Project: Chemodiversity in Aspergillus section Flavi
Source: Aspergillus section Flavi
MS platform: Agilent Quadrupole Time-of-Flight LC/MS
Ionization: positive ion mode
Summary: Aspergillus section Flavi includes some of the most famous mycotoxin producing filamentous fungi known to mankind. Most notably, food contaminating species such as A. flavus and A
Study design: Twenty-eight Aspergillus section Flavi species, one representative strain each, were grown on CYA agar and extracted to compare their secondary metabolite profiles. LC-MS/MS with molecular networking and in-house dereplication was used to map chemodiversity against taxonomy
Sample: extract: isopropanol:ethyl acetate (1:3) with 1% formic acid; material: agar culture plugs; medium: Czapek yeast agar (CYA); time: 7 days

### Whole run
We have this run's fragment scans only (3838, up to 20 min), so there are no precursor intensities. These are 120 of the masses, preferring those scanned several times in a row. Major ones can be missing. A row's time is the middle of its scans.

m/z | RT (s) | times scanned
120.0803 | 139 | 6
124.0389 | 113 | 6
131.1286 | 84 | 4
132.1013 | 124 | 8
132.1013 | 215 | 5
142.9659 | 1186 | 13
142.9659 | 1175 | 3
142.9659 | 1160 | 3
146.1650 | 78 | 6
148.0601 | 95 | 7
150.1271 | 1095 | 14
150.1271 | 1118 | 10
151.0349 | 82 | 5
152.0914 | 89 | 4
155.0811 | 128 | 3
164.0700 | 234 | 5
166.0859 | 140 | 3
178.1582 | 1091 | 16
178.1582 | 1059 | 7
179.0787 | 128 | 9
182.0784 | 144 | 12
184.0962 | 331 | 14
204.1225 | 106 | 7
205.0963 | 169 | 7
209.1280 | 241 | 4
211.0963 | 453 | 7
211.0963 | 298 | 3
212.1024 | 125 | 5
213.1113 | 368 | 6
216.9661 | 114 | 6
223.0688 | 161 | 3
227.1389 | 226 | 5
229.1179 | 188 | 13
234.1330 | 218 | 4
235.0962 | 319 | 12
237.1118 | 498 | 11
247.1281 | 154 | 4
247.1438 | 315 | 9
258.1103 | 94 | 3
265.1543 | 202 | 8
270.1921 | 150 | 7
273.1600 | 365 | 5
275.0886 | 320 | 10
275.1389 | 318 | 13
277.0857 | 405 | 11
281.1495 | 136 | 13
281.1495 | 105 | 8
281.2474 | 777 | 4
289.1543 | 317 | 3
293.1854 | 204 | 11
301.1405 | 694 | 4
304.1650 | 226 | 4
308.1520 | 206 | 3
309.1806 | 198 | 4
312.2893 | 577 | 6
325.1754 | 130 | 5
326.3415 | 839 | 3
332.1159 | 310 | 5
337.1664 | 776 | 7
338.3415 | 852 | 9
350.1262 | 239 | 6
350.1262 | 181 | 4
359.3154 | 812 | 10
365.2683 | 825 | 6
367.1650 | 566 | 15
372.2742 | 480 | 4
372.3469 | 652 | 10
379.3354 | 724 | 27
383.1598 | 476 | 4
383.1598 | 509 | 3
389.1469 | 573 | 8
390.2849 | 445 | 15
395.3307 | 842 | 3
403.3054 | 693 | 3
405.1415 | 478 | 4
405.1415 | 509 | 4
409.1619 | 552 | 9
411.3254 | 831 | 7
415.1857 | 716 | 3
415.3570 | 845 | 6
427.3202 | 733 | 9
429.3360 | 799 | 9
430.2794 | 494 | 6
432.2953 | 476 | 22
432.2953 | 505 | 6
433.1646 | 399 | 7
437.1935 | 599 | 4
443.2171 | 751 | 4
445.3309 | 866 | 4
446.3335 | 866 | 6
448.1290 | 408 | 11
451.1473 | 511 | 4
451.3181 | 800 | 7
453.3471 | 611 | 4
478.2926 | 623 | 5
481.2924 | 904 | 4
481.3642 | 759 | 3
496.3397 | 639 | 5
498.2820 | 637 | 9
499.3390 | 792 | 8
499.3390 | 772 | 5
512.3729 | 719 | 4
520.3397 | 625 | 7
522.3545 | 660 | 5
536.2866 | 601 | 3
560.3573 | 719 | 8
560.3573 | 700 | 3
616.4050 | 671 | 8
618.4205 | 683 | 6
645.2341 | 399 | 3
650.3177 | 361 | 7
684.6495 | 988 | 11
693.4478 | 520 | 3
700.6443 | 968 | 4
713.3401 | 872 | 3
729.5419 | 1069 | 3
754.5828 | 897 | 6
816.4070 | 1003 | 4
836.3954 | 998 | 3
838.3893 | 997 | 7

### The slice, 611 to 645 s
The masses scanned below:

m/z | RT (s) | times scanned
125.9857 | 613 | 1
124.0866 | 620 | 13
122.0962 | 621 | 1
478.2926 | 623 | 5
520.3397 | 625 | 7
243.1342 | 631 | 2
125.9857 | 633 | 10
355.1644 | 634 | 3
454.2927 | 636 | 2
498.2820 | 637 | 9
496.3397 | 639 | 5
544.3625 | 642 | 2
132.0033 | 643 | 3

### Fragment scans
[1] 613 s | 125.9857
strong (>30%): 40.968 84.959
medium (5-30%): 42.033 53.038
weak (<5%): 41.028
Likely inorganic or metal-containing ion.

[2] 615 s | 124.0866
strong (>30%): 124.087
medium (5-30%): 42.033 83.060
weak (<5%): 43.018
Composition C6H10N3+; not identified further. A better scan would help confirm this.

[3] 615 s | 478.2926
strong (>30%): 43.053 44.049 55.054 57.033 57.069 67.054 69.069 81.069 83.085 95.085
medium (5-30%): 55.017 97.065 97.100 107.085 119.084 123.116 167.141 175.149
Fragment formulas: 95.085 C7H11+, 81.069 C6H9+, 67.054 C5H7+, 57.033 C3H5O+. Likely formula C23H44NO7P ([M+H]+, ion C23H45NO7P+).

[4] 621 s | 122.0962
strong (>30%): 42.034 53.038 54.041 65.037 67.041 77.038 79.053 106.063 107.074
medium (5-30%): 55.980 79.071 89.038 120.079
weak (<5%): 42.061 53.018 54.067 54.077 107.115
Losses from the precursor: C2H7N to 77.038. Composition C8H12N+; not identified further. Class: Pyridines and derivatives. A better scan would help confirm this.

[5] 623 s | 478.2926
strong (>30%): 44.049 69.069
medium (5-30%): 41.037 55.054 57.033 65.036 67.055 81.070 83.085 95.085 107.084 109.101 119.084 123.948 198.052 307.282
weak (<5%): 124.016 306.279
Likely formula C23H44NO7P ([M+H]+, ion C23H45NO7P+).

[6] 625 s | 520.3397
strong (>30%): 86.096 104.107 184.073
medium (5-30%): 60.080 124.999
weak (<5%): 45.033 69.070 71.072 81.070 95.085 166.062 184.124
Peaks explained: 184.073 C5H15NO4P+, 124.999 C2H6O4P+, 104.107 C5H14NO+, 86.096 C5H12N+. LPC 18:2, C26H50NO7P, [M+H]+; lysophosphatidylcholine by its class-specific fragments. The chain is known only by its carbons and double bonds.

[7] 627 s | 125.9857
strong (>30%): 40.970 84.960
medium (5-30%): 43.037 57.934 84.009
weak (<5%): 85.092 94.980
Likely inorganic or metal-containing ion. A better scan would help confirm this.

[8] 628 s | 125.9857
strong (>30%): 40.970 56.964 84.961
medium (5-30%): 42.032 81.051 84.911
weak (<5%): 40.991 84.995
Likely inorganic or metal-containing ion.

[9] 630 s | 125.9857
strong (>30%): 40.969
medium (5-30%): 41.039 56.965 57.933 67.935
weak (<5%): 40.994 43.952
Likely inorganic or metal-containing ion.

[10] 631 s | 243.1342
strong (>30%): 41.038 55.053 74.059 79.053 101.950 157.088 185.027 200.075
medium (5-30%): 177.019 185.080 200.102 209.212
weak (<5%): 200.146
Low-mass fragments fit 79.053 C6H7+, 74.059 C3H8NO+, 41.038 C3H5+. No formula scored well. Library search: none.

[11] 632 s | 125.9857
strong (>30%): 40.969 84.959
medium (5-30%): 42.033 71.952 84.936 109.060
Likely inorganic or metal-containing ion.

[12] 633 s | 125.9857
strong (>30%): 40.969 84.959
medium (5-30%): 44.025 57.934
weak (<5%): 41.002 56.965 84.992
Likely inorganic or metal-containing ion. A better scan would help confirm this.

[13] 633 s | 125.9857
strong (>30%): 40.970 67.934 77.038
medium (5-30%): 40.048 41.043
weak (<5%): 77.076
Likely inorganic or metal-containing ion. A better scan would help confirm this.

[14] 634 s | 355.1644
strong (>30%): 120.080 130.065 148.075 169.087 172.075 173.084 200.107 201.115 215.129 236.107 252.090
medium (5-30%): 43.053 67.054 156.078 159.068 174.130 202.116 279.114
Likely formula C20H22N2O4 ([M+H]+, ion C20H23N2O4+).

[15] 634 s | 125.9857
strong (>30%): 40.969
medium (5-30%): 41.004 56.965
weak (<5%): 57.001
Likely inorganic or metal-containing ion.

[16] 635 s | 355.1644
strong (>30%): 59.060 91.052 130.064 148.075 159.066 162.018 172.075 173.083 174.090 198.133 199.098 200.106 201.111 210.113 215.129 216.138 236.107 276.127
Peaks explained: 130.064 C9H8N+, 59.060 C2H7N2+. Ion formula probably C20H23N2O4+.
Ranked candidates for C20H22N2O4 [M+H]+:
CN1C(=O)COCC1C(O)c1ccc(NC(=O)Cc2ccccc2)cc1: 0.15
O=C(CCc1ccccc1)Nc1ccc(C2OCC(=O)NC2CO)cc1: 0.09
O=C1OCC2(OCC(Nc3ccccc3)C2O)N1CCc1ccccc1: 0.05
not listed: 0.71

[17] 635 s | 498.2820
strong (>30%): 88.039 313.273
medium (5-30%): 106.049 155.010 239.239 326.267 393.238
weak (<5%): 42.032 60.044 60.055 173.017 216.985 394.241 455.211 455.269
Fragments: 313.273 C19H37O3+, 106.049 C3H8NO3+, 88.039 C3H6NO2+. A weak lead: LPS 16:0, C22H44NO9P, [M+H]+.

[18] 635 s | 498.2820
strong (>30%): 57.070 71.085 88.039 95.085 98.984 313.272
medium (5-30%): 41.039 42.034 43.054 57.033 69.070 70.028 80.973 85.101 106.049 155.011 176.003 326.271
A weak lead: LPS 16:0, C22H44NO9P, [M+H]+.

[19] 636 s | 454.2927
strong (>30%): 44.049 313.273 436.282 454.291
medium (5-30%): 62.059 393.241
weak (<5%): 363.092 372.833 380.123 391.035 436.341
[M+H]+ of LPE 16:0, C21H44NO7P (rule-based lipid annotation).

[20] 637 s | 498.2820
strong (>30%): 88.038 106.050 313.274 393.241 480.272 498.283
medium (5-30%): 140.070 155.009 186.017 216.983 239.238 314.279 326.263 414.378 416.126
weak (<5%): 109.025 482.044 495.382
Losses from the precursor: H2O to 480.272. A weak lead: LPS 16:0, C22H44NO9P, [M+H]+. A better scan would help confirm this.

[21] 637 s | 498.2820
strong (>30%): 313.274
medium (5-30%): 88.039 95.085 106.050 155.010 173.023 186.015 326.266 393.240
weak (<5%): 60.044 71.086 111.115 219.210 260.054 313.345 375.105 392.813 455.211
A weak lead: LPS 16:0, C22H44NO9P, [M+H]+.

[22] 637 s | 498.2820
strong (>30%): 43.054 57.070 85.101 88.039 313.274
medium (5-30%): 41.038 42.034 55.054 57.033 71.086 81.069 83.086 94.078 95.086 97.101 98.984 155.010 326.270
Fragments: 313.274 C19H37O3+, 88.039 C3H6NO2+, 85.101 C6H13+, 71.086 C5H11+, 57.070 C4H9+, 43.054 C3H7+. A weak lead: LPS 16:0, C22H44NO9P, [M+H]+.

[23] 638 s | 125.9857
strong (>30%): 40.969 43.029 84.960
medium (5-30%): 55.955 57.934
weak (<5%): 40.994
Likely inorganic or metal-containing ion. A better scan would help confirm this.

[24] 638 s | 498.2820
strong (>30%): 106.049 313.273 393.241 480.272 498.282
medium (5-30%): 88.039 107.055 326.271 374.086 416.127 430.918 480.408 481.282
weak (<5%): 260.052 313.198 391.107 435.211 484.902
Losses from the precursor: H2O to 480.272. A weak lead: LPS 16:0, C22H44NO9P, [M+H]+.

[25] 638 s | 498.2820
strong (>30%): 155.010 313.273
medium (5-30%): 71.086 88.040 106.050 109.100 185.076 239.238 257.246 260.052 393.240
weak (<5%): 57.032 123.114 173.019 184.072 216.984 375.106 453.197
Probably LPS 16:0, C22H44NO9P, as [M+H]+.

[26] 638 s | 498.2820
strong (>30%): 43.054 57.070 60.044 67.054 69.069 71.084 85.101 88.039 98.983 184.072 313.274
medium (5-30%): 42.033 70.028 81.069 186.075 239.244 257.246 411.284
Peaks explained: 313.274 C19H37O3+, 98.983 H4O4P+, 57.070 C4H9+, 43.054 C3H7+. A weak lead: LPS 16:0, C22H44NO9P, [M+H]+.

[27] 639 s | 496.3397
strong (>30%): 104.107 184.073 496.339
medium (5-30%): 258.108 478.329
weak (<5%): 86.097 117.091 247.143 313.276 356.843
Assigned product ions: 478.329 C24H49NO6P+, 184.073 C5H15NO4P+, 104.107 C5H14NO+. LPC 16:0, C24H50NO7P, [M+H]+; lysophosphatidylcholine by its class-specific fragments.

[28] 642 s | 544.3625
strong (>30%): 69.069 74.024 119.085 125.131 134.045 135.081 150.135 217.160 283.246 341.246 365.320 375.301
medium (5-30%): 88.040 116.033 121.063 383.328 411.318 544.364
Ion formula probably C32H50NO6+.

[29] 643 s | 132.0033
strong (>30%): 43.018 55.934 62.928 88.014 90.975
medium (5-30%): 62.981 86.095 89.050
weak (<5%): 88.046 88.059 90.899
Likely inorganic or metal-containing ion. A better scan would help confirm this.

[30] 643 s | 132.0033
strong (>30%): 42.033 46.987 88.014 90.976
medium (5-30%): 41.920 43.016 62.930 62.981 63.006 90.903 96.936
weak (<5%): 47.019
Likely inorganic or metal-containing ion.

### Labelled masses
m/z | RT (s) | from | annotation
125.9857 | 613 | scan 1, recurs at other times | probably an inorganic or metal-containing ion (perhaps background, or a peak's tail)
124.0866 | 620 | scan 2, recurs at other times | probably C6H10N3+ (perhaps background, or a peak's tail)
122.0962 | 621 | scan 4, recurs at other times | probably C8H12N+ (perhaps background, or a peak's tail)
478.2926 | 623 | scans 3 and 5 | probably C23H44NO7P [M+H]+
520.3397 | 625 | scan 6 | LPC 18:2, C26H50NO7P [M+H]+
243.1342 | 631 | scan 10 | unlabelled
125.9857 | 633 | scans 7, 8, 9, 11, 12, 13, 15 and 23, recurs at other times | probably an inorganic or metal-containing ion (perhaps background, or a peak's tail)
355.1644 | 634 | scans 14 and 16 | probably C20H22N2O4 [M+H]+
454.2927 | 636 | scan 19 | LPE 16:0, C21H44NO7P [M+H]+
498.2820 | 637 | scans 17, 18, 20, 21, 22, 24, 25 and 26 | likely LPS 16:0, C22H44NO9P [M+H]+
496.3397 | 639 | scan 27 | LPC 16:0, C24H50NO7P [M+H]+
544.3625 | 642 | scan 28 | tentatively C32H50NO6+
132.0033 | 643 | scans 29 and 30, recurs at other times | probably an inorganic or metal-containing ion (perhaps background, or a peak's tail)